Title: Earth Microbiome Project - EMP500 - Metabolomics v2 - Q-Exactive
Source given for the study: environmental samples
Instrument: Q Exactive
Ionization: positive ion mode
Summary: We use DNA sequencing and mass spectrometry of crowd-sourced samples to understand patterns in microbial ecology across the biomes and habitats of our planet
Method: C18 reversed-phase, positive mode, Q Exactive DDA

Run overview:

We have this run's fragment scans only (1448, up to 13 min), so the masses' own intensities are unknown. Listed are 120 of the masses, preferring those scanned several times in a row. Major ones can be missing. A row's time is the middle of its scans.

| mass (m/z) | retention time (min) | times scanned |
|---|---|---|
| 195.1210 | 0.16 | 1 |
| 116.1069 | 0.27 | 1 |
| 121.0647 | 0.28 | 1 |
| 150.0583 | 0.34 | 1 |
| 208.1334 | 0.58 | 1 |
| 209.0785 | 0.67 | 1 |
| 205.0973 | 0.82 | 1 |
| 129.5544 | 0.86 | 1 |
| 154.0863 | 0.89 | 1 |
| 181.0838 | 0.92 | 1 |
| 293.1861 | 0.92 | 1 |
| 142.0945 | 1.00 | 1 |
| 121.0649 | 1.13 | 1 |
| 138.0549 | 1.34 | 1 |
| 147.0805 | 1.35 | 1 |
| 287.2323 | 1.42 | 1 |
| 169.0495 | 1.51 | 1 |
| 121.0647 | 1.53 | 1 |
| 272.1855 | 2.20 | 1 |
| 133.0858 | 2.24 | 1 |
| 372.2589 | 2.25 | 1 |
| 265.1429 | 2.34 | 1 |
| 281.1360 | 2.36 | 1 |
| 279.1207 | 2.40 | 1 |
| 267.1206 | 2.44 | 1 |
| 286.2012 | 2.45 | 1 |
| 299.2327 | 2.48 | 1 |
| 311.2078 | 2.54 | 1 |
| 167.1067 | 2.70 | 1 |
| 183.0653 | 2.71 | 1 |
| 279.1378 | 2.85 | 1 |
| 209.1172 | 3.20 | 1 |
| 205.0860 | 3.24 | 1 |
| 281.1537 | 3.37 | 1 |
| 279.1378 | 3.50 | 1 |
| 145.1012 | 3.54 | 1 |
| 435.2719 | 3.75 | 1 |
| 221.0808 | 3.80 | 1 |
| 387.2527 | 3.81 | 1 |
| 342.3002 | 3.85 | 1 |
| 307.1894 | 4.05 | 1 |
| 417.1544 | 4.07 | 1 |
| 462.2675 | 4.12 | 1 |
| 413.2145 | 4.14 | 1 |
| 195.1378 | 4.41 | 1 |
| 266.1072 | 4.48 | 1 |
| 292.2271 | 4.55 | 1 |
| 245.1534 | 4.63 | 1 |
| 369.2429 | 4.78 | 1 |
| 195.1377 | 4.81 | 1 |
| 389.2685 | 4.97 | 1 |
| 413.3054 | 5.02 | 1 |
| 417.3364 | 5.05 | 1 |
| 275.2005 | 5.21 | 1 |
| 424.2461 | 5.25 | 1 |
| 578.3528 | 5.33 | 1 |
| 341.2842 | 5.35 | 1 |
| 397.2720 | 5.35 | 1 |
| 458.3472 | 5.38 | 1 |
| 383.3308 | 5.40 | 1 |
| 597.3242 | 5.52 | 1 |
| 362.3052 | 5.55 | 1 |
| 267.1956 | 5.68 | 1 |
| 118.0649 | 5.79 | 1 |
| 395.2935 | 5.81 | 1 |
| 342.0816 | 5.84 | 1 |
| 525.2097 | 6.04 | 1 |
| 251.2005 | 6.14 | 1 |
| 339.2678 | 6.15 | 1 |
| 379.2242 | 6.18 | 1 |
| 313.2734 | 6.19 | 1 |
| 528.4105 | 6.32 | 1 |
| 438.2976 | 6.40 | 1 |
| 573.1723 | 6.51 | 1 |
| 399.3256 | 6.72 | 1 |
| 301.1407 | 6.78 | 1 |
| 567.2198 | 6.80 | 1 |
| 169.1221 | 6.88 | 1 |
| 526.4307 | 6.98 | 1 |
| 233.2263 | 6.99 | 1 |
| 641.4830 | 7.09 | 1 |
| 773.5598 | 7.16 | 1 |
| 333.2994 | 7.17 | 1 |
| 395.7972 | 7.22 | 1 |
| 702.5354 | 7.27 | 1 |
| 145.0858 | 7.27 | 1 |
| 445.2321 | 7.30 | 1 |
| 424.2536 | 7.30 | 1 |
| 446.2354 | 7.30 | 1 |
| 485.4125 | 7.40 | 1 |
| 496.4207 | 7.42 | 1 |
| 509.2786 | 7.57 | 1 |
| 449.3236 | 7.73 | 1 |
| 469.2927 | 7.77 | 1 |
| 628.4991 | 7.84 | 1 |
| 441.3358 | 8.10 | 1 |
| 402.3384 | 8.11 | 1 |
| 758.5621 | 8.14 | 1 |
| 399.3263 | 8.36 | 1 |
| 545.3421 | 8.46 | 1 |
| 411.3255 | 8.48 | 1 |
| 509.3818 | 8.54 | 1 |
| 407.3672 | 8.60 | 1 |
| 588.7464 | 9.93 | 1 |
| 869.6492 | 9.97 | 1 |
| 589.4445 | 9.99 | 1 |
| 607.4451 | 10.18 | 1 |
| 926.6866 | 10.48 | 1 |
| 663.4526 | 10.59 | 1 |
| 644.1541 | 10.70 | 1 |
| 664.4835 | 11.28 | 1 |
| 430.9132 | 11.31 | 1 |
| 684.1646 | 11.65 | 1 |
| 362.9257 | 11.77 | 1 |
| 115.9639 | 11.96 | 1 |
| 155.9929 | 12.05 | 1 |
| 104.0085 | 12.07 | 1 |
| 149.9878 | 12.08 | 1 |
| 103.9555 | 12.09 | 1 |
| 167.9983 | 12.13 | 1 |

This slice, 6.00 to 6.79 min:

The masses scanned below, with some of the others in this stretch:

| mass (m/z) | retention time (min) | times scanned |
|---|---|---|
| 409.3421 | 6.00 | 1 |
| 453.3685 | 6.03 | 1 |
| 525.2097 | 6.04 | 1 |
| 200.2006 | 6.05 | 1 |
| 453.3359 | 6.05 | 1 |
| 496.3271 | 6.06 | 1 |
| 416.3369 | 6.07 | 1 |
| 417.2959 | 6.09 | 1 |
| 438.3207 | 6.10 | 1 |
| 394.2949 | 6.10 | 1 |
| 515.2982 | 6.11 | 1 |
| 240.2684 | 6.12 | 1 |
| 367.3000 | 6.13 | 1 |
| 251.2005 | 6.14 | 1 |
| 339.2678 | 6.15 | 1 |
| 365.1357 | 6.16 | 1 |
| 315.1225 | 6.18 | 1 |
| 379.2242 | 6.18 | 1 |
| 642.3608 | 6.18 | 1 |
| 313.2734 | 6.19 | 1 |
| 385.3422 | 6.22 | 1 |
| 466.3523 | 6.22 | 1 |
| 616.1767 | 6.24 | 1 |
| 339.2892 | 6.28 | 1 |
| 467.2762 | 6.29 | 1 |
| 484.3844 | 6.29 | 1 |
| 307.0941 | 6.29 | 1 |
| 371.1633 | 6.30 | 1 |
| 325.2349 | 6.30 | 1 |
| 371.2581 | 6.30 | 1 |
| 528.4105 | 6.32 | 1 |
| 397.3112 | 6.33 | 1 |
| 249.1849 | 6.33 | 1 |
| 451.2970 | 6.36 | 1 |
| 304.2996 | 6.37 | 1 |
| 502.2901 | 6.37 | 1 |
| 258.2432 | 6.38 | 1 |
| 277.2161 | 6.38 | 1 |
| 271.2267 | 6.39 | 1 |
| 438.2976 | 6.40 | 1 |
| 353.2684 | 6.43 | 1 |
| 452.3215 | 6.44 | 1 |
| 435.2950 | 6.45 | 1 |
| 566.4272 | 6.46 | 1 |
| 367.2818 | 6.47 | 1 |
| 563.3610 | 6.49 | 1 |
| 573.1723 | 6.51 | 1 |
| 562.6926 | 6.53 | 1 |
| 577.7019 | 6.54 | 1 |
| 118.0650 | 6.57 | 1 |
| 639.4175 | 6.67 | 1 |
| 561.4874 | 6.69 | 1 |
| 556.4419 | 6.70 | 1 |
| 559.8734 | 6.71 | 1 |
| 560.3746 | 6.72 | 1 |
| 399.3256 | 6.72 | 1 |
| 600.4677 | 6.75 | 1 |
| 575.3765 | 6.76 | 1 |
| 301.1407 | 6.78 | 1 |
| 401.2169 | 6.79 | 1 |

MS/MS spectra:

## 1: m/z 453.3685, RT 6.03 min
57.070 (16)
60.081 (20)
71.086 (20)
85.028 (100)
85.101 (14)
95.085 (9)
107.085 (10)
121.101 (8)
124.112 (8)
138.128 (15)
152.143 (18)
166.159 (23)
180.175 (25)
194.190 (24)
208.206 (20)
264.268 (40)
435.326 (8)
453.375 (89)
Tentative formulas, best first: C26H49N2O4+ 0.82. Under C26H49N2O4+: fragment formulas: 264.268 C18H34N+, 208.206 C14H26N+, 194.190 C13H24N+, 180.175 C12H22N+, 166.159 C11H20N+, 152.143 C10H18N+, 138.128 C9H16N+, 124.112 C8H14N+, 121.101 C9H13+, 107.085 C8H11+, 95.085 C7H11+, 85.101 C6H13+, 85.028 C4H5O2+, 71.086 C5H11+, 60.081 C3H10N+, 57.070 C4H9+. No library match. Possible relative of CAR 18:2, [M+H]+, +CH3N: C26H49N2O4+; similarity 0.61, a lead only.

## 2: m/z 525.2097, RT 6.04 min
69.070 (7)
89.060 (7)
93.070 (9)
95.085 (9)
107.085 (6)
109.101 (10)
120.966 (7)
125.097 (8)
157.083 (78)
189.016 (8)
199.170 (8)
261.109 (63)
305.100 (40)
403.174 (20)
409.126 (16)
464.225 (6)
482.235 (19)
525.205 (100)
Low-mass fragments fit 109.101 C8H13+, 107.085 C8H11+, 95.085 C7H11+, 93.070 C7H9+, 89.060 C4H9O2+, 69.070 C5H9+. Tentative formulas, best first: C27H34NaO9+ 0.27. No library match.

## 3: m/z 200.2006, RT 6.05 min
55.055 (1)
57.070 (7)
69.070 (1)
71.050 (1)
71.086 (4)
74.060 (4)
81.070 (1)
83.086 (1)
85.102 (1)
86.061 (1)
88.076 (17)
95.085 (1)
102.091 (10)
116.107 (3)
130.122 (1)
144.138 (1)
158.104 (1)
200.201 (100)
Likely Dodecanamide, CCCCCCCCCCCC(N)=O or a close isomer (C12H25NO, [M+H]+). Likely class: Fatty Acyls.
Annotated peaks: 57.070 C4H9+; 71.050 C4H7O+; 71.086 C5H11+; 74.060 C3H8NO+; 85.102 C6H13+; 88.076 C4H10NO+; 102.091 C5H12NO+ (loss of C7H14); 116.107 C6H14NO+ (loss of C6H12); 130.122 C7H16NO+ (loss of C5H10); 144.138 C8H18NO+ (loss of C4H8); 200.201 C12H26NO+ (precursor)

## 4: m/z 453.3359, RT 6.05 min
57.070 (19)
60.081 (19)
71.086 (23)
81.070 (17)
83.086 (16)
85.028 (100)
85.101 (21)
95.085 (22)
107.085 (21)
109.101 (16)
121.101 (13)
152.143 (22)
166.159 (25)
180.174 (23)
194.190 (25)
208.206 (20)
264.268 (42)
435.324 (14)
Ion formula probably C30H45O3+.
Annotated peaks: 57.070 C4H9+; 71.086 C5H11+; 81.070 C6H9+; 83.086 C6H11+; 85.028 C4H5O2+; 85.101 C6H13+; 95.085 C7H11+; 107.085 C8H11+; 109.101 C8H13+; 121.101 C9H13+

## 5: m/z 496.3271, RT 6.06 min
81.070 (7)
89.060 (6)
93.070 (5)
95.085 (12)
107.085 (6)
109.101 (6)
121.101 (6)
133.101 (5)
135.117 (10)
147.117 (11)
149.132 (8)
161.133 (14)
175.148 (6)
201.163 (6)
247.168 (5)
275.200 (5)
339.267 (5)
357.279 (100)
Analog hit: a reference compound | CC(CCC(=O)O)C1CCC2C3C(O)CC4CC(OC(=O)CCC(=O)O)CCC4(C)C3CCC12C | [M+NH4]+ | delta -14.0157 | -CH2. 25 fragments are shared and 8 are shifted. So [M+NH4]+ of C27H42O7. Suggests one CH2 fewer (demethylated form or lower homolog). The scaffold is a hypothesis.
Annotated peaks: 81.070 C6H9+; 93.070 C7H9+; 95.085 C7H11+; 107.085 C8H11+; 109.101 C8H13+; 121.101 C9H13+; 133.101 C10H13+; 135.117 C10H15+; 147.117 C11H15+; 149.132 C11H17+; 161.133 C12H17+; 175.148 C13H19+; 201.163 C15H21+; 247.168 C16H23O2+; 275.200 C18H27O2+; 339.267 C24H35O+; 357.279 C24H37O2+

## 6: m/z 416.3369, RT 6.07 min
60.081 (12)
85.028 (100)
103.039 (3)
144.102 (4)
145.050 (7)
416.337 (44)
acylcarnitine; CAR 16:0;O; C23H45NO5; [M+H]+.
Annotated peaks: 60.081 C3H10N+; 85.028 C4H5O2+; 144.102 C7H14NO2+; 145.050 C6H9O4+; 416.337 C23H46NO5+ (precursor)

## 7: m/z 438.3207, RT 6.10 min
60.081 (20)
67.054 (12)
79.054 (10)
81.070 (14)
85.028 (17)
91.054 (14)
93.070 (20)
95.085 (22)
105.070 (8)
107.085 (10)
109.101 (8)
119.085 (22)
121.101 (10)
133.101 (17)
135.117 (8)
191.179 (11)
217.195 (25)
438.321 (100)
Lipid: CAR 18:3;O (C25H43NO5, [M+H]+). The places of the oxygens and of any double bond are not determined.
Annotated peaks: 60.081 C3H10N+; 67.054 C5H7+; 79.054 C6H7+; 81.070 C6H9+; 85.028 C4H5O2+; 91.054 C7H7+; 93.070 C7H9+; 95.085 C7H11+; 105.070 C8H9+; 107.085 C8H11+; 109.101 C8H13+; 119.085 C9H11+; 121.101 C9H13+; 133.101 C10H13+; 135.117 C10H15+; 191.179 C14H23+; 217.195 C16H25+; 438.321 C25H44NO5+ (precursor)

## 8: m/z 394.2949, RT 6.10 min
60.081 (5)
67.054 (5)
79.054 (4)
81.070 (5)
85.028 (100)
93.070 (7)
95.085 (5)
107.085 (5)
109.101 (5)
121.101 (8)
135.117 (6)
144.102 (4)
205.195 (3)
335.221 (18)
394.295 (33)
CAR 16:3, C23H39NO4, [M+H]+; acylcarnitine by its class-specific fragments.
Annotated peaks: 60.081 C3H10N+; 67.054 C5H7+; 79.054 C6H7+; 81.070 C6H9+; 85.028 C4H5O2+; 93.070 C7H9+; 95.085 C7H11+; 107.085 C8H11+; 109.101 C8H13+; 121.101 C9H13+; 135.117 C10H15+; 335.221 C20H31O4+ (loss of C3H9N); 394.295 C23H40NO4+ (precursor)

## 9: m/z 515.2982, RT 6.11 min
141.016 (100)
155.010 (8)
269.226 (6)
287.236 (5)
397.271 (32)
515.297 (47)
Likely formula C28H44O7 ([M+Na]+, ion C28H44NaO7+).
Chance of each structure for C28H44O7 [M+Na]+: CC(CCC(=O)O)C1CCC2C3CCC4CC(OC(=O)CCC(=O)O)CCC4(C)C3CC(O)C12C 0.14; none of these 0.86
Annotated peaks: 141.016 C4H6NaO4+; 269.226 C20H29+; 287.236 C20H31O+; 397.271 C24H38NaO3+; 515.297 C28H44NaO7+ (precursor)

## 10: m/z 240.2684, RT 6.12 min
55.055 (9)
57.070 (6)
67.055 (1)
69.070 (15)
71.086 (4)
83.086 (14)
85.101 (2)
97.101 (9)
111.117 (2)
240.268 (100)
Composition C16H34N+; not identified further.
Annotated peaks: 55.055 C4H7+; 57.070 C4H9+; 69.070 C5H9+; 71.086 C5H11+; 83.086 C6H11+; 85.101 C6H13+; 97.101 C7H13+; 111.117 C8H15+; 240.268 C16H34N+ (precursor)

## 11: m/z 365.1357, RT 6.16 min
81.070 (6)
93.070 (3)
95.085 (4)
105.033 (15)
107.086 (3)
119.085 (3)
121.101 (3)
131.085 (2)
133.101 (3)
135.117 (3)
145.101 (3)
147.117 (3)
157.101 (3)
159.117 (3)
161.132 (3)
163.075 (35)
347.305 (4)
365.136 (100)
Likely formula C20H22O5 ([M+Na]+, ion C20H22NaO5+). This scan alone may not settle the call.
Annotated peaks: 81.070 C6H9+; 93.070 C7H9+; 95.085 C7H11+; 105.033 C7H5O+; 107.086 C8H11+; 119.085 C9H11+; 121.101 C9H13+; 131.085 C10H11+; 133.101 C10H13+; 135.117 C10H15+; 145.101 C11H13+; 147.117 C11H15+; 157.101 C12H13+; 159.117 C12H15+; 161.132 C12H17+; 163.075 C10H11O2+; 365.136 C20H22NaO5+ (precursor)

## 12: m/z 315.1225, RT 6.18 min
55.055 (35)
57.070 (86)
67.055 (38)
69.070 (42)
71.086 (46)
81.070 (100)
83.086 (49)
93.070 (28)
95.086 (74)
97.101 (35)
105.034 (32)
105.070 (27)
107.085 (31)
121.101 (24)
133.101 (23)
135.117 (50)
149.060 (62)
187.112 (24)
Ion formula probably C18H19O5+. This scan alone may not settle the call.
Annotated peaks: 55.055 C4H7+; 57.070 C4H9+; 67.055 C5H7+; 69.070 C5H9+; 71.086 C5H11+; 81.070 C6H9+; 83.086 C6H11+; 93.070 C7H9+; 95.086 C7H11+; 97.101 C7H13+; 105.034 C7H5O+; 105.070 C8H9+; 107.085 C8H11+; 121.101 C9H13+; 133.101 C10H13+; 135.117 C10H15+; 149.060 C9H9O2+; 187.112 C13H15O+

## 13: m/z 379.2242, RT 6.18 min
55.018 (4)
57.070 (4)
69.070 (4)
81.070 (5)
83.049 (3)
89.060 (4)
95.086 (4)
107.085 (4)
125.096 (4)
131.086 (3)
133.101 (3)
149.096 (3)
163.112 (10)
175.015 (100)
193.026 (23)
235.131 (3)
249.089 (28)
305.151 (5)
Ion formula probably C23H32NaO3+. Another ion of the same compound would help confirm this.
Annotated peaks: 57.070 C4H9+; 69.070 C5H9+; 81.070 C6H9+; 95.086 C7H11+; 163.112 C11H15O+; 193.026 C11H6NaO2+; 249.089 C15H14NaO2+; 305.151 C19H22NaO2+ (loss of C4H10O)

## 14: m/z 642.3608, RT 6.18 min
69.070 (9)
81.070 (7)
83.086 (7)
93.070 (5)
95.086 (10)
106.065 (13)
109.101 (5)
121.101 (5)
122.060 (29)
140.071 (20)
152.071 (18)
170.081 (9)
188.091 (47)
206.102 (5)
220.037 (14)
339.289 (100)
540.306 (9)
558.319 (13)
Low-mass fragments fit 152.071 C8H10NO2+, 140.071 C7H10NO2+, 122.060 C7H8NO+, 109.101 C8H13+, 106.065 C7H8N+, 95.086 C7H11+, 83.086 C6H11+, 81.070 C6H9+, 69.070 C5H9+. Tentative formulas, best first: C29H57NO12P+ 0.43; C34H53NNaO9+ 0.10. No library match.

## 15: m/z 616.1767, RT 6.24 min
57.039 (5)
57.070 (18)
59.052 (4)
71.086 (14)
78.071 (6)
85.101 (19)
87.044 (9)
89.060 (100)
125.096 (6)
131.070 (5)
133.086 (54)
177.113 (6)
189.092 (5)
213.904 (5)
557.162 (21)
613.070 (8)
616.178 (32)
Low-mass fragments fit 133.086 C6H13O3+, 131.070 C6H11O3+, 125.096 C8H13O+, 89.060 C4H9O2+, 87.044 C4H7O2+, 85.101 C6H13+, 71.086 C5H11+, 57.070 C4H9+. Often a marker: 133.086 (polyethylene glycol unit), 89.060 (polyethylene glycol unit); isomers are possible. Formula: undetermined. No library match.

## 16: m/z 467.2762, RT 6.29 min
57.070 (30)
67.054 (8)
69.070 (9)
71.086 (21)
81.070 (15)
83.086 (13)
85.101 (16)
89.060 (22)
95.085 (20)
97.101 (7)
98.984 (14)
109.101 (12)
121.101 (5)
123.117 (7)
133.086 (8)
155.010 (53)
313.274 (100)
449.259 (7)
Ion formula probably C22H44O8P+.
Annotated peaks: 57.070 C4H9+; 67.054 C5H7+; 69.070 C5H9+; 71.086 C5H11+; 81.070 C6H9+; 83.086 C6H11+; 85.101 C6H13+; 89.060 C4H9O2+; 95.085 C7H11+; 97.101 C7H13+; 98.984 H4O4P+; 109.101 C8H13+; 121.101 C9H13+; 123.117 C9H15+; 133.086 C6H13O3+; 155.010 C3H8O5P+; 313.274 C19H37O3+

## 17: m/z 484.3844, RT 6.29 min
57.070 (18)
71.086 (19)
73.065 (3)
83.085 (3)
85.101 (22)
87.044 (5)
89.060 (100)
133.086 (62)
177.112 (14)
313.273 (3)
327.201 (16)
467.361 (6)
[M+NH4]+ of C24H50O8; a weak lead is CCCCCCCCCCOCCOCCOCCOCCOCCOCCOCCO or something close to it. Likely class: Organooxygen compounds.
Annotated peaks: 57.070 C4H9+; 71.086 C5H11+; 85.101 C6H13+; 87.044 C4H7O2+; 89.060 C4H9O2+; 133.086 C6H13O3+; 177.112 C8H17O4+; 327.201 C14H31O8+

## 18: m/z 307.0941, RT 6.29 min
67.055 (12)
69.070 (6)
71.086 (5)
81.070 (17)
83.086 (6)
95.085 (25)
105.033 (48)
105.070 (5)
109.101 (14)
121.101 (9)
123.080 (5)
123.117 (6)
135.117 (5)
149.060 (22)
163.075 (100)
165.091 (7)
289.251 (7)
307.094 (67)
Likely formula C17H16O4 ([M+Na]+, ion C17H16NaO4+).
Chance of each structure for C17H16O4 [M+Na]+: CC(COC(=O)c1ccccc1)OC(=O)c1ccccc1 0.47; 3-benzoyloxypropyl benzoate, O=C(OCCCOC(=O)c1ccccc1)c1ccccc1 0.14; none of these 0.39
Annotated peaks: 67.055 C5H7+; 69.070 C5H9+; 71.086 C5H11+; 81.070 C6H9+; 83.086 C6H11+; 95.085 C7H11+; 105.033 C7H5O+; 105.070 C8H9+; 121.101 C9H13+; 123.080 C8H11O+; 149.060 C9H9O2+; 163.075 C10H11O2+; 165.091 C10H13O2+; 307.094 C17H16NaO4+ (precursor)

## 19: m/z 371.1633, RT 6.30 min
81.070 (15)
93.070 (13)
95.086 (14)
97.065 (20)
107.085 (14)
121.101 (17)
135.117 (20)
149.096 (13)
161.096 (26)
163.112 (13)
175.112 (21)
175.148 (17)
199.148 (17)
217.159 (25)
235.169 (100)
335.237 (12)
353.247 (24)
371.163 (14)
Low-mass fragments fit 163.112 C11H15O+, 149.096 C10H13O+, 135.117 C10H15+, 121.101 C9H13+, 107.085 C8H11+, 97.065 C6H9O+, 95.086 C7H11+, 93.070 C7H9+, 81.070 C6H9+. Tentative formulas, best first: C17H27N2O5S+ 0.41. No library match.

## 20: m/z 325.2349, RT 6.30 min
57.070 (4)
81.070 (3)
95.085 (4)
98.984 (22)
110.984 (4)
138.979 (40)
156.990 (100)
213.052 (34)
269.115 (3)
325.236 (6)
Ion formula probably C17H34NaO4+.

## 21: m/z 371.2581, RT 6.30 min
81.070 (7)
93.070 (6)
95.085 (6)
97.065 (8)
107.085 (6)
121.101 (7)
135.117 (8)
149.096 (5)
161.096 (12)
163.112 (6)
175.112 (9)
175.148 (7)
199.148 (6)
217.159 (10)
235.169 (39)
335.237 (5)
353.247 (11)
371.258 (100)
[M+H]+ of C24H34O3, probably 3-oxochola-4,6-dien-24-oate, CC(CCC(=O)O)C1CCC2C3C=CC4=CC(=O)CCC4(C)C3CCC12C. Likely class: Steroids and steroid derivatives.
Chance of each structure for C24H34O3 [M+H]+: 3-oxochola-4,6-dien-24-oate, CC(CCC(=O)O)C1CCC2C3C=CC4=CC(=O)CCC4(C)C3CCC12C 0.86; C=CCC1CC2=CC(=O)CCC2(C)C2CCC3(C)C(CC(=O)O)CCC3C12 0.03; none of these 0.11
Annotated peaks: 81.070 C6H9+; 93.070 C7H9+; 95.085 C7H11+; 97.065 C6H9O+; 107.085 C8H11+; 121.101 C9H13+; 135.117 C10H15+; 149.096 C10H13O+; 161.096 C11H13O+; 163.112 C11H15O+; 175.112 C12H15O+; 175.148 C13H19+; 199.148 C15H19+; 217.159 C15H21O+; 235.169 C15H23O2+; 335.237 C24H31O+ (loss of 2 H2O); 353.247 C24H33O2+ (loss of H2O); 371.258 C24H35O3+ (precursor)

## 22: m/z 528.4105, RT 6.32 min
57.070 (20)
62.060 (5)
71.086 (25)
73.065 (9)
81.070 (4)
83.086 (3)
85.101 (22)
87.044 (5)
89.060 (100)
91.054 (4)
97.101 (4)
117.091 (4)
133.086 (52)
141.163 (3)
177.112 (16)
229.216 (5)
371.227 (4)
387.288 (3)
Likely CCCCCCCCCCOCCOCCOCCOCCOCCOCCOCCOCCO or a close isomer (C26H54O9, [M+NH4]+). Likely class: Organooxygen compounds.
Annotated peaks: 57.070 C4H9+; 71.086 C5H11+; 73.065 C4H9O+; 85.101 C6H13+; 87.044 C4H7O2+; 89.060 C4H9O2+; 117.091 C6H13O2+; 133.086 C6H13O3+; 177.112 C8H17O4+; 229.216 C14H29O2+

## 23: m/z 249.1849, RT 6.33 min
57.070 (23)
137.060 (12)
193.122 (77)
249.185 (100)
[M+H]+ of C16H24O2, probably 3',5'-Bis(tert-butyl)-4'-hydroxyacetophenone, CC(=O)c1cc(C(C)(C)C)c(O)c(C(C)(C)C)c1.
Chance of each structure for C16H24O2 [M+H]+: 3',5'-Bis(tert-butyl)-4'-hydroxyacetophenone, CC(=O)c1cc(C(C)(C)C)c(O)c(C(C)(C)C)c1 0.76; 1-(3,5-ditert-butyl-2-hydroxyphenyl)ethanone, CC(=O)c1cc(C(C)(C)C)cc(C(C)(C)C)c1O 0.03; 7-tert-butyl-2,2,8-trimethyl-3,4-dihydrochromen-6-ol, Cc1c2c(cc(O)c1C(C)(C)C)CCC(C)(C)O2 0.03; none of these 0.18
Annotated peaks: 57.070 C4H9+ from *C(C)(C)C; 137.060 C8H9O2+; 193.122 C12H17O2+ from *c1cc(C(C)=O)cc(C(C)(C)C)c1O; 249.185 C16H25O2+ (precursor)

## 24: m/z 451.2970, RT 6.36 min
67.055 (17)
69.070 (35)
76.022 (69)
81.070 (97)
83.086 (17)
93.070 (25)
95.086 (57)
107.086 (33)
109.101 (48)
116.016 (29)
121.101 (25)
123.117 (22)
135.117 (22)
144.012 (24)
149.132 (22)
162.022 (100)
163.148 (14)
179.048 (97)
Likely formula C25H42N2O3S ([M+H]+, ion C25H43N2O3S+). Likely class: Carboxylic acids and derivatives.
Chance of each structure for C25H42N2O3S [M+H]+: S-[(2E,6E,10E)-geranylgeranyl]-cysteinylglycine, CC(C)=CCCC(C)=CCCC(C)=CCCC(C)=CCSCC(N)C(=O)NCC(=O)O 0.47; none of these 0.53
Annotated peaks: 67.055 C5H7+; 69.070 C5H9+; 76.022 C2H6NS+; 81.070 C6H9+; 83.086 C6H11+; 93.070 C7H9+; 95.086 C7H11+; 107.086 C8H11+; 109.101 C8H13+; 116.016 C4H6NOS+; 121.101 C9H13+; 123.117 C9H15+; 135.117 C10H15+; 144.012 C5H6NO2S+; 149.132 C11H17+; 162.022 C5H8NO3S+; 163.148 C12H19+

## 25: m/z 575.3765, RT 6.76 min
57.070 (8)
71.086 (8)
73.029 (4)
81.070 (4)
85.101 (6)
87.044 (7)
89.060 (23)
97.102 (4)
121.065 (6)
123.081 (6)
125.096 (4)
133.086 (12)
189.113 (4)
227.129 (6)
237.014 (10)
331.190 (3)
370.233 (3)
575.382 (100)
Low-mass fragments fit 133.086 C6H13O3+, 125.096 C8H13O+, 123.081 C8H11O+, 121.065 C8H9O+, 97.102 C7H13+, 89.060 C4H9O2+, 87.044 C4H7O2+, 85.101 C6H13+, 81.070 C6H9+, 73.029 C3H5O2+, 71.086 C5H11+, 57.070 C4H9+. Often a marker: 133.086 (polyethylene glycol unit), 89.060 (polyethylene glycol unit); isomers are possible. Formula: undetermined. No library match.

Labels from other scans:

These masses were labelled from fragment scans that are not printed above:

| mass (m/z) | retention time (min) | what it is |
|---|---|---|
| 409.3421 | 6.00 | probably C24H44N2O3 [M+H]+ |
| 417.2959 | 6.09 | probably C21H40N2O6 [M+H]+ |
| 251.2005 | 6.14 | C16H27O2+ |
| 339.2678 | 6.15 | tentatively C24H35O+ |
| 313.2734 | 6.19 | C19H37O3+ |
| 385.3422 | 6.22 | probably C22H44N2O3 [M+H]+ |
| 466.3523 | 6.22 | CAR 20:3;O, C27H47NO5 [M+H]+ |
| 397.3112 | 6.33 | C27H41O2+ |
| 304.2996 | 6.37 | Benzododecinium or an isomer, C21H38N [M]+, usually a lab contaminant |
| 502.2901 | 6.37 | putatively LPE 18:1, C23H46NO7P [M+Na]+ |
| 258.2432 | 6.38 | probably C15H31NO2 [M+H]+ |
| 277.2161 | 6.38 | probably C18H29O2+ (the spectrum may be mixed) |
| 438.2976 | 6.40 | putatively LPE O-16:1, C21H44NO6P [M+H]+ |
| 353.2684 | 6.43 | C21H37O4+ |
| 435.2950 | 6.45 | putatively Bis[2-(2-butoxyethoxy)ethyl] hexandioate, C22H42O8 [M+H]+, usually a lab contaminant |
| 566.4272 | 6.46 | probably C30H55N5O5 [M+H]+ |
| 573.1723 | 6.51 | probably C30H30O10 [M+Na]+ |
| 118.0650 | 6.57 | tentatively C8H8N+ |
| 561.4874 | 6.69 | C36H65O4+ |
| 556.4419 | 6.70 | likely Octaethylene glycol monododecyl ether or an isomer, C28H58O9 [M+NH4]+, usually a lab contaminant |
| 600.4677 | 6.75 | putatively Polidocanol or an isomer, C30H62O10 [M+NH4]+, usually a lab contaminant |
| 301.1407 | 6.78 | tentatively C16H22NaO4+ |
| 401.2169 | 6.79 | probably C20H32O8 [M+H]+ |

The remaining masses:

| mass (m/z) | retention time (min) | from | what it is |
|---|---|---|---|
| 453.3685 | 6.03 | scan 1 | unknown |
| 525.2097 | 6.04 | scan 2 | unknown |
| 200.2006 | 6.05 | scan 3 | likely Dodecanamide or an isomer, C12H25NO [M+H]+, usually a lab contaminant |
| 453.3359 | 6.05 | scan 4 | tentatively C30H45O3+ |
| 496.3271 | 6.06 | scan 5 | probably C27H42O7 [M+NH4]+ |
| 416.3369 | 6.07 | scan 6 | CAR 16:0;O, C23H45NO5 [M+H]+ |
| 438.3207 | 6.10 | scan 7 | CAR 18:3;O, C25H43NO5 [M+H]+ |
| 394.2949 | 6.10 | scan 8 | CAR 16:3, C23H39NO4 [M+H]+ |
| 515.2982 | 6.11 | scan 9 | probably C28H44O7 [M+Na]+ |
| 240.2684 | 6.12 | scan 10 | C16H34N+ |
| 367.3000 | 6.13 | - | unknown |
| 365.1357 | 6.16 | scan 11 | probably C20H22O5 [M+Na]+ |
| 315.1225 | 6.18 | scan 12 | tentatively C18H19O5+ |
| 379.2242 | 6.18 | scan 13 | tentatively C23H32NaO3+ |
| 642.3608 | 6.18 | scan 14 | unknown |
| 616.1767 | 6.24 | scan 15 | unknown |
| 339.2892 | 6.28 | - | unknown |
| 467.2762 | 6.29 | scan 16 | tentatively C22H44O8P+ |
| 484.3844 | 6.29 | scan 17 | tentatively CCCCCCCCCCOCCOCCOCCOCCOCCOCCOCCO or an isomer, C24H50O8 [M+NH4]+, usually a lab contaminant |
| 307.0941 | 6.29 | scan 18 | probably C17H16O4 [M+Na]+ |
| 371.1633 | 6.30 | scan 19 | unknown |
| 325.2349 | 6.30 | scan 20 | tentatively C17H34NaO4+ |
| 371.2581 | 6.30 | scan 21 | likely 3-oxochola-4,6-dien-24-oate, C24H34O3 [M+H]+ |
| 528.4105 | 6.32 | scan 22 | likely CCCCCCCCCCOCCOCCOCCOCCOCCOCCOCCOCCO or an isomer, C26H54O9 [M+NH4]+, usually a lab contaminant |
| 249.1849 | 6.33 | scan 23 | likely 3',5'-Bis(tert-butyl)-4'-hydroxyacetophenone, C16H24O2 [M+H]+, usually a lab contaminant |
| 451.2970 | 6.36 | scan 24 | probably C25H42N2O3S [M+H]+ |
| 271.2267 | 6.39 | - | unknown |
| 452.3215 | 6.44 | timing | probably [M+NH4]+ of the molecule that gives 435.2950 (putatively Bis[2-(2-butoxyethoxy)ethyl] hexandioate), usually a lab contaminant |
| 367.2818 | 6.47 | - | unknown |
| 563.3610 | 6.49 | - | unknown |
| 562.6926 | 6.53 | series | likely a PEG-type polymer or detergent, in a series 44.026 Da apart in neutral mass |
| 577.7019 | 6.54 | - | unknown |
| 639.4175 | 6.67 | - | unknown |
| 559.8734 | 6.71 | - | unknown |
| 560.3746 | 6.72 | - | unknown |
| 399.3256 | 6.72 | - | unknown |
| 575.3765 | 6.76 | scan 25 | unknown |

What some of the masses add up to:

- At 6.45 min, 2 masses probably come from one molecule, putatively Bis[2-(2-butoxyethoxy)ethyl] hexandioate (C22H42O8), usually a lab contaminant: 435.2950 [M+H]+ and 452.3215 [M+NH4]+.